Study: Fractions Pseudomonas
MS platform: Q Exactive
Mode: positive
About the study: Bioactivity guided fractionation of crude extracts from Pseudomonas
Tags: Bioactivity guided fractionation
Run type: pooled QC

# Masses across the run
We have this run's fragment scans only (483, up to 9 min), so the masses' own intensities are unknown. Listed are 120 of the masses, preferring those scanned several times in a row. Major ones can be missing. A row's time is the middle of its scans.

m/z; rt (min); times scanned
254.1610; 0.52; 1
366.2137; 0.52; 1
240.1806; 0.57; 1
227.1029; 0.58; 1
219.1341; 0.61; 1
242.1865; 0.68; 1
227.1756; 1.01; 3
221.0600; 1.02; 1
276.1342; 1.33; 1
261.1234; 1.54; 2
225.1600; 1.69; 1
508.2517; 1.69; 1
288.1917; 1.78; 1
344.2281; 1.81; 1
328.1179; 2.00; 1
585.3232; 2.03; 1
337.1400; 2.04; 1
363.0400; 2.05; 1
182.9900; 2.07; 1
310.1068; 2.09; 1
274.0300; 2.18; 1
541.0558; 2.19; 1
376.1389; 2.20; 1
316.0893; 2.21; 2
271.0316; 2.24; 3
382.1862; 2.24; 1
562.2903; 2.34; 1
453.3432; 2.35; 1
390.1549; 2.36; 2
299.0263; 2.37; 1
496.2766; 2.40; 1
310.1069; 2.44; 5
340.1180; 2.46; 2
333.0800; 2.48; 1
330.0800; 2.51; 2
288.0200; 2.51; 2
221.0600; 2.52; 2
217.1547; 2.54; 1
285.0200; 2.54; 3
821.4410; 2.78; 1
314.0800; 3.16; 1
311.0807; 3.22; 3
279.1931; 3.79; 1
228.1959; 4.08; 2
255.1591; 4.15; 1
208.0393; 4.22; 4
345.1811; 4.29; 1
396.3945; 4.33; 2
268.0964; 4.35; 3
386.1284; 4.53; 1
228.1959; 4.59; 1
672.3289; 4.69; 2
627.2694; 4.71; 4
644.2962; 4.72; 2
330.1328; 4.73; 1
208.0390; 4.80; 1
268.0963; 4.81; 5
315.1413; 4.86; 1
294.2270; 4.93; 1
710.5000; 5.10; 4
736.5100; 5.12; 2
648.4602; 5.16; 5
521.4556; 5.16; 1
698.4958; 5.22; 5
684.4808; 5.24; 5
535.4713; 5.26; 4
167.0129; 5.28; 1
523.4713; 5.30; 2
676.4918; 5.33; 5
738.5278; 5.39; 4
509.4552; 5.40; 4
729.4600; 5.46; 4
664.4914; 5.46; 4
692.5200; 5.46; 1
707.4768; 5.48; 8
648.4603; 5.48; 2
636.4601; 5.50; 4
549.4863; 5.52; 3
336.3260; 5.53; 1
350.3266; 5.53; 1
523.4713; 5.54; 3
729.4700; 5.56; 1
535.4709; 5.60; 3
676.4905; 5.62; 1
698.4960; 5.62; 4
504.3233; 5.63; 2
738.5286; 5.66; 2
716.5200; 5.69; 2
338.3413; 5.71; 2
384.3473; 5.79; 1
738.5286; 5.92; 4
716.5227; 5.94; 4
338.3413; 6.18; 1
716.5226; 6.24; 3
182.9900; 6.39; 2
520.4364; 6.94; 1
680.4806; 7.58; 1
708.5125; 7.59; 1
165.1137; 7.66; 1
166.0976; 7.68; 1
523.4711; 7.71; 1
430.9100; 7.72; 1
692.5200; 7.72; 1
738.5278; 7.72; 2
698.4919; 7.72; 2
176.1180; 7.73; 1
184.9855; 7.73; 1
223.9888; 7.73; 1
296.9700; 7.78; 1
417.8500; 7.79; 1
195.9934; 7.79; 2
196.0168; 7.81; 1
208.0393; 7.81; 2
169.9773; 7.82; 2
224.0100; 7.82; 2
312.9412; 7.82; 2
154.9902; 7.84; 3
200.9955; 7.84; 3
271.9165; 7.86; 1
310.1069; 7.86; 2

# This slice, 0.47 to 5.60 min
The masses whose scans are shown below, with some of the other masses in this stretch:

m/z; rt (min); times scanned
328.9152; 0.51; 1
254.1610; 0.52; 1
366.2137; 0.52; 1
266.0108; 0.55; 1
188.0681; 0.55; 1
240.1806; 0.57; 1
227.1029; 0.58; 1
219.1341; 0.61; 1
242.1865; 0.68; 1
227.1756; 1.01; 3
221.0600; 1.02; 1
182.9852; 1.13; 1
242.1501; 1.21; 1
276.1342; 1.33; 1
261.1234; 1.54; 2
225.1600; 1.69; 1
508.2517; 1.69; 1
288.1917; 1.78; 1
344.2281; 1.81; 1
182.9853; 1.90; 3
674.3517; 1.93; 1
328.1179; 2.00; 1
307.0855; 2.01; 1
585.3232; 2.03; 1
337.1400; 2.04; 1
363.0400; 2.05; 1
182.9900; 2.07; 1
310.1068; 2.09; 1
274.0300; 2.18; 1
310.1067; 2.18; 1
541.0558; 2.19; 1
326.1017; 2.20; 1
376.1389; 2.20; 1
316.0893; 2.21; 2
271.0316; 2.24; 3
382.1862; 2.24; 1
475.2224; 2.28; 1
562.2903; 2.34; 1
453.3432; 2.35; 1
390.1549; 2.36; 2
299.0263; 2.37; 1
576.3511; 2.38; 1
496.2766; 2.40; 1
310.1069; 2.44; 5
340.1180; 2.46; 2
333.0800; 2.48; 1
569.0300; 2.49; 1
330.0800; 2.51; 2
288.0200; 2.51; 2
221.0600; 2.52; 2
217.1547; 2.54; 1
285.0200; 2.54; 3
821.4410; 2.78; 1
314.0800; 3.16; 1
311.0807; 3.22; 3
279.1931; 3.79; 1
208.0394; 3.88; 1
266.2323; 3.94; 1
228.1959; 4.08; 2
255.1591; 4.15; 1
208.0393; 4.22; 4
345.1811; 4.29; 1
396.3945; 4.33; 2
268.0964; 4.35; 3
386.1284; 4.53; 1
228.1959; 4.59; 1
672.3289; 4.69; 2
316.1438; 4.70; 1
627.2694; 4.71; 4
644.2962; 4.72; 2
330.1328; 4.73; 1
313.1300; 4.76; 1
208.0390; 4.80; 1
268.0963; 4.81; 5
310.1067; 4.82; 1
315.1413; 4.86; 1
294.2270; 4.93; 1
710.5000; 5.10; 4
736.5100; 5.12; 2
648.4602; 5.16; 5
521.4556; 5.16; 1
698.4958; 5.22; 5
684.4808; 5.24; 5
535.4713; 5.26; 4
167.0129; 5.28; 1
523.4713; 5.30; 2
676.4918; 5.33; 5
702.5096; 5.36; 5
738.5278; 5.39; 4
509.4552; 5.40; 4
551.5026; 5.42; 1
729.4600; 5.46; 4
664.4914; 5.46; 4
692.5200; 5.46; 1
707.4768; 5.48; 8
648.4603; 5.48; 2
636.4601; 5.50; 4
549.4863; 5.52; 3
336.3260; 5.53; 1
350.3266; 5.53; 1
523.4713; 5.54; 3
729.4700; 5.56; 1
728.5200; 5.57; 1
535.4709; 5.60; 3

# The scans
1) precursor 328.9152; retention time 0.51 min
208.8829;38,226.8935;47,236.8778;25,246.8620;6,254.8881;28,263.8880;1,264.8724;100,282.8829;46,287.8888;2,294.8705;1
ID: Likely inorganic or metal-containing ion. Estimated probability 0.80.

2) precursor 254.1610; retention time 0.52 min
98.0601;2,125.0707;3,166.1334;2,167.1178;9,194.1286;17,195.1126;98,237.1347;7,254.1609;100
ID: Tentatively Verpacamide A, NC(N)=NCCCC1NC(=O)C2CCCN2C1=O or a related isomer (C11H19N5O2, [M+H]+). Estimated probability 0.60. Class: Carboxylic acids and derivatives.
Peaks:
167.1178: C9H15N2O+
194.1286: C10H16N3O+
195.1126: C10H15N2O2+
237.1347: C11H17N4O2+
254.1609: C11H20N5O2+ (precursor)

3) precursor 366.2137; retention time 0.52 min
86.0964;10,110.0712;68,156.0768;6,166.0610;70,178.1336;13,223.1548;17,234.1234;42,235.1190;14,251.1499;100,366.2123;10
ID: Tentatively CC(C)CC(N)C(=O)NC(Cc1cnc[nH]1)C(=O)N1CCCC1C(=O)O or a related isomer (C17H27N5O4, [M+H]+). Estimated probability 0.53.
Peaks:
86.0964: C5H12N+
110.0712: C5H8N3+
156.0768: C6H10N3O2+
166.0610: C7H8N3O2+
178.1336: C10H16N3+
223.1548: C11H19N4O+
234.1234: C12H16N3O2+
235.1190: C11H15N4O2+
251.1499: C12H19N4O2+
366.2123: C17H28N5O4+ (precursor)
Chance of each structure for C17H27N5O4 [M+H]+:
CC(C)CC(N)C(=O)NC(Cc1cnc[nH]1)C(=O)N1CCCC1C(=O)O (0.39)
CCC(C)C(N)C(=O)NC(Cc1cnc[nH]1)C(=O)N1CCCC1C(=O)O (0.17)
not listed (0.44)

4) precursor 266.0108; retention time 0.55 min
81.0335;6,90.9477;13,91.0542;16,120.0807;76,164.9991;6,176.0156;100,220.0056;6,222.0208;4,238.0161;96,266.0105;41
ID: Probably not a sample metabolite as such: iron adduct ion, FeC10H12NO4+. Estimated probability 0.74.

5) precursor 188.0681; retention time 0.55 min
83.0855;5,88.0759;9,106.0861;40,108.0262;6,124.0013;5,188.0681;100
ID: By mass alone: 106.0861 C4H12NO2+, 88.0759 C4H10NO+.

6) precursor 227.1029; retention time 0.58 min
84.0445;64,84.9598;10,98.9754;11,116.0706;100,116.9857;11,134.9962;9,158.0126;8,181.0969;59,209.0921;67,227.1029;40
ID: Tentatively PyroGlu-Pro, O=C1CCC(C(=O)N2CCCC2C(=O)O)N1 or a related isomer (C10H14N2O4, [M+H]+). Estimated probability 0.53. Class: Carboxylic acids and derivatives.
Peaks:
84.0445: C4H6NO+
116.0706: C5H10NO2+
181.0969: C9H13N2O2+
209.0921: C10H13N2O3+
227.1029: C10H15N2O4+ (precursor)

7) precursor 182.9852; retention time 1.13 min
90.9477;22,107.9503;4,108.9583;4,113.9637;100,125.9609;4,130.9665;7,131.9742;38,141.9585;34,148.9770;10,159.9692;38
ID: Likely inorganic or metal-containing ion. Estimated probability 0.80.

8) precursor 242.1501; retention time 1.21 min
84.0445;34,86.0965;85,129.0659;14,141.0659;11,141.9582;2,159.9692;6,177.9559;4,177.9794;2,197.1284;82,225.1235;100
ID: Tentatively CC(C)CC1NC(=O)C(CCC(N)=O)NC1=O or a related isomer (C11H19N3O3, [M+H]+). Estimated probability 0.64.
Peaks:
84.0445: C4H6NO+
86.0965: C5H12N+
129.0659: C5H9N2O2+
141.0659: C6H9N2O2+
197.1284: C10H17N2O2+
225.1235: C11H17N2O3+

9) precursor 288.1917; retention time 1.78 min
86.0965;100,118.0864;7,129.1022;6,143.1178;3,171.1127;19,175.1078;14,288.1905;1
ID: Tentatively Ile-Gly-Val, CCC(C)C(N)C(=O)NCC(=O)NC(C(=O)O)C(C)C or a related isomer (C13H25N3O4, [M+H]+). Estimated probability 0.57.
Peaks:
86.0965: C5H12N+
118.0864: C5H12NO2+
129.1022: C6H13N2O+
171.1127: C8H15N2O2+
175.1078: C7H15N2O3+
288.1905: C13H26N3O4+ (precursor)

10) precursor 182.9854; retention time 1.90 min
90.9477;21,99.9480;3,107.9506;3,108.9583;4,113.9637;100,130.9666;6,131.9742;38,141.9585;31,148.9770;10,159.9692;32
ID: Likely inorganic or metal-containing ion. Estimated probability 0.80.

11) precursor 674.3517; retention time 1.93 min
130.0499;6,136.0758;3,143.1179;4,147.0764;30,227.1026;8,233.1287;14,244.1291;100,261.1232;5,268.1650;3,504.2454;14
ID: Tentatively CC(N)C(=O)NC(C(=O)N1CCCC1C(=O)NC(Cc1ccc(O)cc1)C(=O)N1CCCC1C(=O)NC(CCC(N)=O)C(=O)O)C(C)C or a related isomer (C32H47N7O9, [M+H]+). Estimated probability 0.52.
Peaks:
130.0499: C5H8NO3+
147.0764: C5H11N2O3+
233.1287: C13H17N2O2+
261.1232: C14H17N2O3+
504.2454: C24H34N5O7+

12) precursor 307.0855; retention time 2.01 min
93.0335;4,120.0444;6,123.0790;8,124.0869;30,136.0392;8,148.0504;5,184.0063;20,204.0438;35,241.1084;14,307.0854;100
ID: Likely Cc1cc(C)nc(NS(=O)(=O)c2ccc(NC=O)cc2)n1 (C13H14N4O3S, [M+H]+). Estimated probability 0.73.
Peaks:
93.0335: C6H5O+
120.0444: C7H6NO+ from *c1ccc(NC=O)cc1
123.0790: C6H9N3+•
124.0869: C6H10N3+ from *Nc1nc(C)cc(C)n1
136.0392: C7H6NO2+
148.0504: C7H6N3O+
184.0063: C7H6NO3S+ from *S(=O)(=O)c1ccc(NC=O)cc1
204.0438: C6H10N3O3S+
241.1084: C13H13N4O+
307.0854: C13H15N4O3S+ (precursor)
Chance of each structure for C13H14N4O3S [M+H]+:
Cc1cc(C)nc(NS(=O)(=O)c2ccc(NC=O)cc2)n1 (0.73)
not listed (0.27)

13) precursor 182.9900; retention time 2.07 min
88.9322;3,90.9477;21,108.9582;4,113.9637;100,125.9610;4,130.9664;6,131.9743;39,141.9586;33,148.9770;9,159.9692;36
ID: Likely inorganic or metal-containing ion. Estimated probability 0.80.

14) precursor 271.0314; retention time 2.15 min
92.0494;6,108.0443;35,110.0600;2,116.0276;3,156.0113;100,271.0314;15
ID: C9H10N4O2S2, seen as [M+H]+. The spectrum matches sulfamethizole, Cc1nnc(NS(=O)(=O)c2ccc(N)cc2)s1 (MSI level 2).
Peaks:
92.0494: C6H6N+ from *c1ccc(N)cc1
108.0443: C6H6NO+
110.0600: C6H8NO+
116.0276: C3H6N3S+
156.0113: C6H6NO2S+ from *S(=O)(=O)c1ccc(N)cc1
271.0314: C9H11N4O2S2+ (precursor)

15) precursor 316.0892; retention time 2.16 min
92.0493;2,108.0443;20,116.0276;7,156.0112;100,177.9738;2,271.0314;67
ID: Precursor loses C2H7N to 271.0314.

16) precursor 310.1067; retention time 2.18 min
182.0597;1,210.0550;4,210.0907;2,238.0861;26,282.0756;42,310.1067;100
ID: Best ion formula, uncertain: C18H16NO4+. Estimated probability 0.58.
Peaks:
210.0550: C13H8NO2+
210.0907: C14H12NO+
238.0861: C15H12NO2+
282.0756: C16H12NO4+
310.1067: C18H16NO4+ (precursor)

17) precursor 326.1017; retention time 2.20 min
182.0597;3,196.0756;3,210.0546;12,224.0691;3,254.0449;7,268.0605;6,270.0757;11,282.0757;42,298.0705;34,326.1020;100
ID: Ion formula C18H16NO5+; adduct and structure open. Estimated probability 0.95.
Peaks:
182.0597: C12H8NO+
196.0756: C13H10NO+
210.0546: C13H8NO2+
254.0449: C14H8NO4+
268.0605: C15H10NO4+
270.0757: C15H12NO4+
282.0757: C16H12NO4+
298.0705: C16H12NO5+
326.1020: C18H16NO5+ (precursor)

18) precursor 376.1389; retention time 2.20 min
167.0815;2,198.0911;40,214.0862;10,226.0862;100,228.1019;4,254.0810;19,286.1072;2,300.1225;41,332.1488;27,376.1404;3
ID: Ion formula C19H22NO7+; adduct and structure open. Estimated probability 0.99.
Peaks:
198.0911: C13H12NO+
214.0862: C13H12NO2+
226.0862: C14H12NO2+
254.0810: C15H12NO3+
300.1225: C17H18NO4+
332.1488: C18H22NO5+
376.1404: C19H22NO7+ (precursor)

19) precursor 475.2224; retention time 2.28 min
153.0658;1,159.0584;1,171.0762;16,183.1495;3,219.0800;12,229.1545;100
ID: Ion formula C20H35N4O7S+; adduct and structure open. Estimated probability 1.00.
Peaks:
171.0762: C7H11N2O3+
229.1545: C11H21N2O3+

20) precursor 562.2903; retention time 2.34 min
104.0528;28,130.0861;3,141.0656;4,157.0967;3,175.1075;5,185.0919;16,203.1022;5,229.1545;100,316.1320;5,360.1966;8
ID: C24H44N5O8S+; most likely C24H43N5O8S as [M+H]+. No structure assigned. Estimated probability 0.92.
Peaks:
104.0528: C4H10NS+
141.0656: C6H9N2O2+
175.1075: C7H15N2O3+
185.0919: C8H13N2O3+
203.1022: C8H15N2O4+
229.1545: C11H21N2O3+
316.1320: C13H22N3O4S+
Chance of each structure for C24H43N5O8S [M+H]+:
CSCCC(NC(=O)C(NC(=O)C(N)C(C)O)C(C)O)C(=O)N1CCCC1C(=O)NC(CC(C)C)C(=O)O (in silico) (0.07)
CCC(C)C(NC(=O)C1CCCN1C(=O)C(CCSC)NC(=O)C(NC(=O)C(N)C(C)O)C(C)O)C(=O)O (in silico) (0.05)
not listed (0.88)

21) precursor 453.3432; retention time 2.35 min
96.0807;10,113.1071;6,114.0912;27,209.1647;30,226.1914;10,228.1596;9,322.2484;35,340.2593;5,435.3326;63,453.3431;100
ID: Ion formula C24H45N4O4+; adduct and structure open. Estimated probability 0.99.
Peaks:
96.0807: C6H10N+
113.1071: C6H13N2+
114.0912: C6H12NO+
209.1647: C12H21N2O+
226.1914: C12H24N3O+
228.1596: C12H22NO3+
322.2484: C18H32N3O2+
340.2593: C18H34N3O3+
435.3326: C24H43N4O3+
453.3431: C24H45N4O4+ (precursor)

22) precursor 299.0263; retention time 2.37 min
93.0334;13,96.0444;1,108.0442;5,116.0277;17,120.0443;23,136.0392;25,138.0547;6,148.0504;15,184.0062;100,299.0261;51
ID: C10H11N4O3S2+; most likely C10H10N4O3S2 as [M+H]+. No structure assigned. Estimated probability 1.00.
Peaks:
93.0334: C6H5O+
108.0442: C6H6NO+
116.0277: C3H6N3S+
120.0443: C7H6NO+
136.0392: C7H6NO2+
138.0547: C7H8NO2+
148.0504: C7H6N3O+
184.0062: C7H6NO3S+
299.0261: C10H11N4O3S2+ (precursor)
Chance of each structure for C10H10N4O3S2 [M+H]+:
Cc1nnc(NS(=O)(=O)c2ccc(NC=O)cc2)s1 (in silico) (0.22)
not listed (0.78)

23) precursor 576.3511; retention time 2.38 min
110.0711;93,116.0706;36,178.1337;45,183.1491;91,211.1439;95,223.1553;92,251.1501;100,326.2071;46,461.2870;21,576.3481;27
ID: C28H46N7O6+; most likely C28H45N7O6 as [M+H]+. No structure assigned. Estimated probability 0.99.
Peaks:
110.0711: C5H8N3+
116.0706: C5H10NO2+
178.1337: C10H16N3+
183.1491: C10H19N2O+
211.1439: C11H19N2O2+
223.1553: C11H19N4O+
576.3481: C28H46N7O6+ (precursor)

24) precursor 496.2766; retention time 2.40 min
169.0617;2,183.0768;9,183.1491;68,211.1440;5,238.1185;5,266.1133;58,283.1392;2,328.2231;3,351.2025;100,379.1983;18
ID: C23H38N5O7+; most likely C23H37N5O7 as [M+H]+. No structure assigned. Estimated probability 0.98.
Peaks:
183.0768: C8H11N2O3+
183.1491: C10H19N2O+
211.1440: C11H19N2O2+
238.1185: C11H16N3O3+
266.1133: C12H16N3O4+
351.2025: C17H27N4O4+
379.1983: C18H27N4O5+
Chance of each structure for C23H37N5O7 [M+H]+:
CCC(C)C(NC(=O)C1CCCN1C(=O)CNC(=O)C1CCC(=O)N1)C(=O)NC(C(=O)O)C(C)C (in silico) (0.15)
CC(C)CC(NC(=O)C1CCCN1C(=O)CNC(=O)C1CCC(=O)N1)C(=O)NC(C(=O)O)C(C)C (in silico) (0.04)
not listed (0.81)

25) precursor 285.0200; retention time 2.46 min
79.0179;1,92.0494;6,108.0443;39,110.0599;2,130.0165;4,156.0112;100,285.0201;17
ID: [M+H]+, C10H9ClN4O2S, Nc1ccc(S(=O)(=O)Nc2ccc(Cl)nn2)cc1, Sulfachloropyridazine [level 2].
Peaks:
92.0494: C6H6N+ from *c1ccc(N)cc1
108.0443: C6H6NO+
110.0599: C6H8NO+
130.0165: C4H5ClN3+ from *Nc1ccc(Cl)nn1
156.0112: C6H6NO2S+ from *S(=O)(=O)c1ccc(N)cc1
285.0201: C10H10ClN4O2S+ (precursor)

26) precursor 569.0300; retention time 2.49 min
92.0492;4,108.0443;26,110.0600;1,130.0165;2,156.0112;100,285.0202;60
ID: Comes out with scan 25, and together they fit one molecule, C10H9ClN4O2S, as [M+H]+ there and [2M+H]+ here. That would make the ion C20H19Cl2N8O4S2+.
Peaks:
108.0443: C6H6NO+

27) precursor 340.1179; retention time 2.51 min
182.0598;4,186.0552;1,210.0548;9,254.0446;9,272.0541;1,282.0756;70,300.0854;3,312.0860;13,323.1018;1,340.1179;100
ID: Best ion formula, uncertain: C19H18NO5+. Estimated probability 0.73.
Peaks:
182.0598: C12H8NO+
210.0548: C13H8NO2+
254.0446: C14H8NO4+
282.0756: C16H12NO4+
300.0854: C16H14NO5+
312.0860: C17H14NO5+
340.1179: C19H18NO5+ (precursor)

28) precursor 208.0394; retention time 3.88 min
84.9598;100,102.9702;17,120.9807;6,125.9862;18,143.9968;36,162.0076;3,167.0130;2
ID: Probably not a sample metabolite as such: calcium adduct ion, CaC7H10N3O2+. Estimated probability 0.80.

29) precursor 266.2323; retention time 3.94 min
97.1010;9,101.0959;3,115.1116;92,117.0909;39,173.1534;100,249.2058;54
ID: Likely Tri(propylene glycol) butyl ether, CCCCOCC(C)OCC(C)OCC(C)O (C13H28O4, [M+NH4]+). Estimated probability 0.71. Class: Organooxygen compounds.
Peaks:
97.1010: C7H13+
115.1116: C7H15O+ from *C(C)COCCCC
117.0909: C6H13O2+ from *CC(C)OCC(C)O
173.1534: C10H21O2+ from *C(C)COC(C)COCCCC
249.2058: C13H29O4+
Chance of each structure for C13H28O4 [M+NH4]+:
Tri(propylene glycol) butyl ether, CCCCOCC(C)OCC(C)OCC(C)O (0.71)
3-[3-(3-butoxypropoxy)propoxy]propan-1-ol, CCCCOCCCOCCCOCCCO (0.08)
not listed (0.21)

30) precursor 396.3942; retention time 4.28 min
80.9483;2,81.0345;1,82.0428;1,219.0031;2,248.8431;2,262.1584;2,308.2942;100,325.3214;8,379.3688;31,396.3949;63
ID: C24H50N3O+; most likely C24H49N3O as [M+H]+. No structure assigned. Estimated probability 1.00.
Peaks:
308.2942: C20H38NO+
325.3214: C20H41N2O+
379.3688: C24H47N2O+
396.3949: C24H50N3O+ (precursor)

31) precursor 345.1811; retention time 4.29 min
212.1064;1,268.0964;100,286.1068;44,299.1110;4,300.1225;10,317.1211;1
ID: Best ion formula, uncertain: C19H25N2O4+. Estimated probability 0.77.
Peaks:
268.0964: C16H14NO3+
286.1068: C16H16NO4+
300.1225: C17H18NO4+
Chance of each structure for C19H21NO4 [M+NH4]+:
CCCOC(=O)c1cccc(N2C(=O)C3C4CCC(C4)C3C2=O)c1 (0.12)
CC(C)OC(=O)c1cccc(N2C(=O)C3C4CCC(C4)C3C2=O)c1 (0.08)
CC(C)OC(=O)c1cc2cc3c4c(c2oc1=O)CCCN4CCC3 (0.04)
not listed (0.76)

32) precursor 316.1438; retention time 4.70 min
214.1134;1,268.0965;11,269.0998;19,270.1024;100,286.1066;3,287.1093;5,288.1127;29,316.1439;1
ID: Ranked ion formulas (unconfirmed): C20H18N3O+, score 0.36. Precursor loses C2H4 to 288.1127, C2H6O to 270.1024.

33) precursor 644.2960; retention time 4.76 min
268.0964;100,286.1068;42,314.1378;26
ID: Best ion formula, uncertain: C36H42N3O8+. This ion alone may not settle the call. Estimated probability 0.80.
Peaks:
268.0964: C16H14NO3+
286.1068: C16H16NO4+
314.1378: C18H20NO4+

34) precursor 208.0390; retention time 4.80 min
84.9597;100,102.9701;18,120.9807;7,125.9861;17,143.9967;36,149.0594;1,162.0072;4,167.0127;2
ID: Probably not a sample metabolite as such: calcium adduct ion, CaC7H10N3O2+. Estimated probability 0.80.

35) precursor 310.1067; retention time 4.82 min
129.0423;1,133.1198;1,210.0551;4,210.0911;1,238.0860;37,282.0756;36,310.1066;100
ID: Best ion formula, uncertain: C18H16NO4+. Estimated probability 0.58.
Peaks:
210.0551: C13H8NO2+
238.0860: C15H12NO2+
282.0756: C16H12NO4+
310.1066: C18H16NO4+ (precursor)

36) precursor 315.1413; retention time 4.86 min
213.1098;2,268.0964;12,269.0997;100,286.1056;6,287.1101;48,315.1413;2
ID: Ranked ion formulas (unconfirmed): C19H23O2S+, score 0.24; C13H24NaO7+, score 0.18. Precursor loses C2H4 to 287.1101, C2H6O to 269.0997.

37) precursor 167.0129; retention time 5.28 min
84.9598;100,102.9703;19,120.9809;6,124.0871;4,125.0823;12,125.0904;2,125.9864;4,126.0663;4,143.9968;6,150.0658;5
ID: Likely inorganic or metal-containing ion. Estimated probability 0.80.

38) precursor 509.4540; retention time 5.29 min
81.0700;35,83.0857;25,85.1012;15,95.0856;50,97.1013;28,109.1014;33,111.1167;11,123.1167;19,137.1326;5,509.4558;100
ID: Best ion formula, uncertain: C32H61O4+. Estimated probability 0.81.
Peaks:
81.0700: C6H9+
83.0857: C6H11+
85.1012: C6H13+
95.0856: C7H11+
97.1013: C7H13+
109.1014: C8H13+
111.1167: C8H15+
123.1167: C9H15+
137.1326: C10H17+
509.4558: C32H61O4+ (precursor)

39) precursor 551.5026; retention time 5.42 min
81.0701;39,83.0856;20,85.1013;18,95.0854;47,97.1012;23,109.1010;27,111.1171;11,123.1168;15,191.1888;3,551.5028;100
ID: Best ion formula, uncertain: C35H67O4+. Estimated probability 0.70.
Peaks:
81.0701: C6H9+
83.0856: C6H11+
85.1013: C6H13+
95.0854: C7H11+
97.1012: C7H13+
109.1010: C8H13+
111.1171: C8H15+
123.1168: C9H15+
551.5028: C35H67O4+ (precursor)

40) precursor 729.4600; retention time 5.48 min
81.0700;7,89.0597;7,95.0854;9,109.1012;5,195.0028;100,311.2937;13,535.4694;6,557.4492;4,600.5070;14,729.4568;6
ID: By mass alone: 109.1012 C8H13+, 95.0854 C7H11+, 89.0597 C4H9O2+, 81.0700 C6H9+.

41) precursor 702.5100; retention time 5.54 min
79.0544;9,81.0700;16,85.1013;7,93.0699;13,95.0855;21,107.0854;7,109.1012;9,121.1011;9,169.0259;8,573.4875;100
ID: Tentatively CCC=CCC=CCC=CCCCCCCCC(=O)OC(COC(=O)CCCCCCCCCCCCCCC)COP(=O)(O)OC or a related isomer (C38H69O8P, [M+NH4]+). Estimated probability 0.62.
Peaks:
79.0544: C6H7+
81.0700: C6H9+
85.1013: C6H13+
93.0699: C7H9+
95.0855: C7H11+
107.0854: C8H11+
109.1012: C8H13+
121.1011: C9H13+
169.0259: C4H10O5P+
573.4875: C37H65O4+

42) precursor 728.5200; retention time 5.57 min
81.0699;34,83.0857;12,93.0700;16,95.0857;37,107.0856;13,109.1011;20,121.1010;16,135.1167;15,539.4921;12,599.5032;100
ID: Likely CCCCCC=CCC=CCCCCCCCC(=O)OCC(COP(=O)(O)OC)OC(=O)CCCCCCCC=CCC=CCCCCC or a close isomer (C40H71O8P, [M+NH4]+). Estimated probability 0.73.
Peaks:
81.0699: C6H9+
83.0857: C6H11+
93.0700: C7H9+
95.0857: C7H11+
107.0856: C8H11+
109.1011: C8H13+
121.1010: C9H13+
135.1167: C10H15+
599.5032: C39H67O4+

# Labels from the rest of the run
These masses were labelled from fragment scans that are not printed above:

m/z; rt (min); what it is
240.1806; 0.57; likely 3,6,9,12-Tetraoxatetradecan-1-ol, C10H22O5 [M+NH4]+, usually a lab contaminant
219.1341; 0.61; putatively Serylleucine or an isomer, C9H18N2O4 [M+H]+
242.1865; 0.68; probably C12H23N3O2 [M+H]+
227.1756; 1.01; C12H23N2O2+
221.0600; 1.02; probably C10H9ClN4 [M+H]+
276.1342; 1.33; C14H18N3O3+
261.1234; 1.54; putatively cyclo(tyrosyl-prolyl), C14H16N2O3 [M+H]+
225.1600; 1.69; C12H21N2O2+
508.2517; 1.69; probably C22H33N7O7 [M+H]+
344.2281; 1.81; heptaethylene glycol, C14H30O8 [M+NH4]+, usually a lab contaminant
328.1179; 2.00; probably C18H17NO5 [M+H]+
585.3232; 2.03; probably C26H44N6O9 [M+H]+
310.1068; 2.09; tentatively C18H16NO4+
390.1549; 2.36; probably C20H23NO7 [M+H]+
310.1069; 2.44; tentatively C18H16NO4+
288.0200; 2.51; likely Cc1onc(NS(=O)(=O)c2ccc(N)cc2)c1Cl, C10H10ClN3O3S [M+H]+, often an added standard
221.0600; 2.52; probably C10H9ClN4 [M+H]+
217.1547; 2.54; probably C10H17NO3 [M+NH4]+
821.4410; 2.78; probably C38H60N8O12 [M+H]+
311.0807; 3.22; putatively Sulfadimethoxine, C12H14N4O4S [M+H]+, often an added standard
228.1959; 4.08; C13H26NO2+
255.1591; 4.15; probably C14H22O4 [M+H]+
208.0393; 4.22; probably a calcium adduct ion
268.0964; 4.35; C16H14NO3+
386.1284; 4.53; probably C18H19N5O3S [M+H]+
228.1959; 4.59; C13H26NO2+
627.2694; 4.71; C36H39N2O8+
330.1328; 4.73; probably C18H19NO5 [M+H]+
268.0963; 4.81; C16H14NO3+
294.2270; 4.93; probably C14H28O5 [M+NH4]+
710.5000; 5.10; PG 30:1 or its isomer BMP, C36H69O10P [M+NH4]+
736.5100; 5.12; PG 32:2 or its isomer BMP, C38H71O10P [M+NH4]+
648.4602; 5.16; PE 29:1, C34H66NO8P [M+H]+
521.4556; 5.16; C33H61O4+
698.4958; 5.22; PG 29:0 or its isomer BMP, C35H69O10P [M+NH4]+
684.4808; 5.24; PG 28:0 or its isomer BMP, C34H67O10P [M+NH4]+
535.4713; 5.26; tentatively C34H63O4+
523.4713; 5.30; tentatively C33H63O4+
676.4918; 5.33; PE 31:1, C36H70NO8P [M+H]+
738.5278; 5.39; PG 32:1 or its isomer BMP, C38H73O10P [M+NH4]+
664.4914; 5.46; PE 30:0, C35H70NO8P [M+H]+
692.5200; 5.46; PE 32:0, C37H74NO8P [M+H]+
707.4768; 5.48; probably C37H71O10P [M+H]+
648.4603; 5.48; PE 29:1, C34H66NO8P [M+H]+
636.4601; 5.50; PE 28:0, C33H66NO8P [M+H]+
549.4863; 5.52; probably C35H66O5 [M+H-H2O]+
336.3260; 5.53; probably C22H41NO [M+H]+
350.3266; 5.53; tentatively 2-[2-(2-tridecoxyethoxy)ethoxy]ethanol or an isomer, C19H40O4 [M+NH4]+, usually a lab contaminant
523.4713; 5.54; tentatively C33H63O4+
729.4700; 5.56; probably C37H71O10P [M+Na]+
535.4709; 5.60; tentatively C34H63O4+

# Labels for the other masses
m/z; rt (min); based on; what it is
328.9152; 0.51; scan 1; probably an inorganic or metal-containing ion
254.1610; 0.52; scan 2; tentatively Verpacamide A or an isomer, C11H19N5O2 [M+H]+
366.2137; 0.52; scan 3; tentatively CC(C)CC(N)C(=O)NC(Cc1cnc[nH]1)C(=O)N1CCCC1C(=O)O or an isomer, C17H27N5O4 [M+H]+
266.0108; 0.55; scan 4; probably an iron adduct ion
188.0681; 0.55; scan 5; unknown
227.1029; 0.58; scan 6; tentatively PyroGlu-Pro or an isomer, C10H14N2O4 [M+H]+
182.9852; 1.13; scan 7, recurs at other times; probably an inorganic or metal-containing ion (perhaps background, or a peak's tail)
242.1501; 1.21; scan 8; tentatively CC(C)CC1NC(=O)C(CCC(N)=O)NC1=O or an isomer, C11H19N3O3 [M+H]+
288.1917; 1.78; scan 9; tentatively Ile-Gly-Val or an isomer, C13H25N3O4 [M+H]+
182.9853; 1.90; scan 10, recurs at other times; probably an inorganic or metal-containing ion (perhaps background, or a peak's tail)
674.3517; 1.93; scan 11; tentatively CC(N)C(=O)NC(C(=O)N1CCCC1C(=O)NC(Cc1ccc(O)cc1)C(=O)N1CCCC1C(=O)NC(CCC(N)=O)C(=O)O)C(C)C or an isomer, C32H47N7O9 [M+H]+
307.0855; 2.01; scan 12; likely Cc1cc(C)nc(NS(=O)(=O)c2ccc(NC=O)cc2)n1, C13H14N4O3S [M+H]+
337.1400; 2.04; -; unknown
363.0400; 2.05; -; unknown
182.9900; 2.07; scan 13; probably an inorganic or metal-containing ion
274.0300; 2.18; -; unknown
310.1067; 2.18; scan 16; tentatively C18H16NO4+
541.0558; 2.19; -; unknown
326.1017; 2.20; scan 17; C18H16NO5+
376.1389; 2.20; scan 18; C19H22NO7+
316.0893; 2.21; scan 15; unknown
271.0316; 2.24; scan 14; putatively sulfamethizole, C9H10N4O2S2 [M+H]+, often an added standard
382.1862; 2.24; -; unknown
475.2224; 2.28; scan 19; C20H35N4O7S+
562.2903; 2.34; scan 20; probably C24H43N5O8S [M+H]+
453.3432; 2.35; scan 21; C24H45N4O4+
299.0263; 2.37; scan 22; probably C10H10N4O3S2 [M+H]+
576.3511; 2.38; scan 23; probably C28H45N7O6 [M+H]+
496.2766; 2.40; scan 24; probably C23H37N5O7 [M+H]+
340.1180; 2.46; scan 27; tentatively C19H18NO5+
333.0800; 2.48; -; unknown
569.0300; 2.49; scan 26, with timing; probably [2M+H]+ of the molecule that gives 285.0200 (putatively Sulfachloropyridazine), often an added standard
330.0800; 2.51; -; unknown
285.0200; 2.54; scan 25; putatively Sulfachloropyridazine, C10H9ClN4O2S [M+H]+, often an added standard
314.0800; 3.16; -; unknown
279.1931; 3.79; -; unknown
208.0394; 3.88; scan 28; probably a calcium adduct ion
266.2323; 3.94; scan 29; likely Tri(propylene glycol) butyl ether, C13H28O4 [M+NH4]+, usually a lab contaminant
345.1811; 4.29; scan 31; tentatively C19H25N2O4+
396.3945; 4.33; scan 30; probably C24H49N3O [M+H]+
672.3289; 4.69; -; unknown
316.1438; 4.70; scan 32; unknown
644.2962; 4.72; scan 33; tentatively C36H42N3O8+
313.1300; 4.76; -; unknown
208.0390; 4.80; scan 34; probably a calcium adduct ion
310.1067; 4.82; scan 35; tentatively C18H16NO4+
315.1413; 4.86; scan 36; unknown
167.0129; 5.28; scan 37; probably an inorganic or metal-containing ion
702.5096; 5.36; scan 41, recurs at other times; tentatively CCC=CCC=CCC=CCCCCCCCC(=O)OC(COC(=O)CCCCCCCCCCCCCCC)COP(=O)(O)OC or an isomer, C38H69O8P [M+NH4]+ (perhaps background, or a peak's tail)
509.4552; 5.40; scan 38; tentatively C32H61O4+
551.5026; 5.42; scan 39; tentatively C35H67O4+
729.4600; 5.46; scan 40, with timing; probably [M+Na]+ of the molecule that gives 707.4768 (C37H71O10P)
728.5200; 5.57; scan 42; likely CCCCCC=CCC=CCCCCCCCC(=O)OCC(COP(=O)(O)OC)OC(=O)CCCCCCCC=CCC=CCCCCC or an isomer, C40H71O8P [M+NH4]+

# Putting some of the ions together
- At 2.54 min, 2 masses probably come from one molecule, putatively Sulfachloropyridazine (C10H9ClN4O2S), often an added standard: 285.0200 [M+H]+ and 569.0300 [2M+H]+.
- At 5.48 min, 2 masses probably come from one molecule, C37H71O10P: 707.4768 [M+H]+ and 729.4600 [M+Na]+.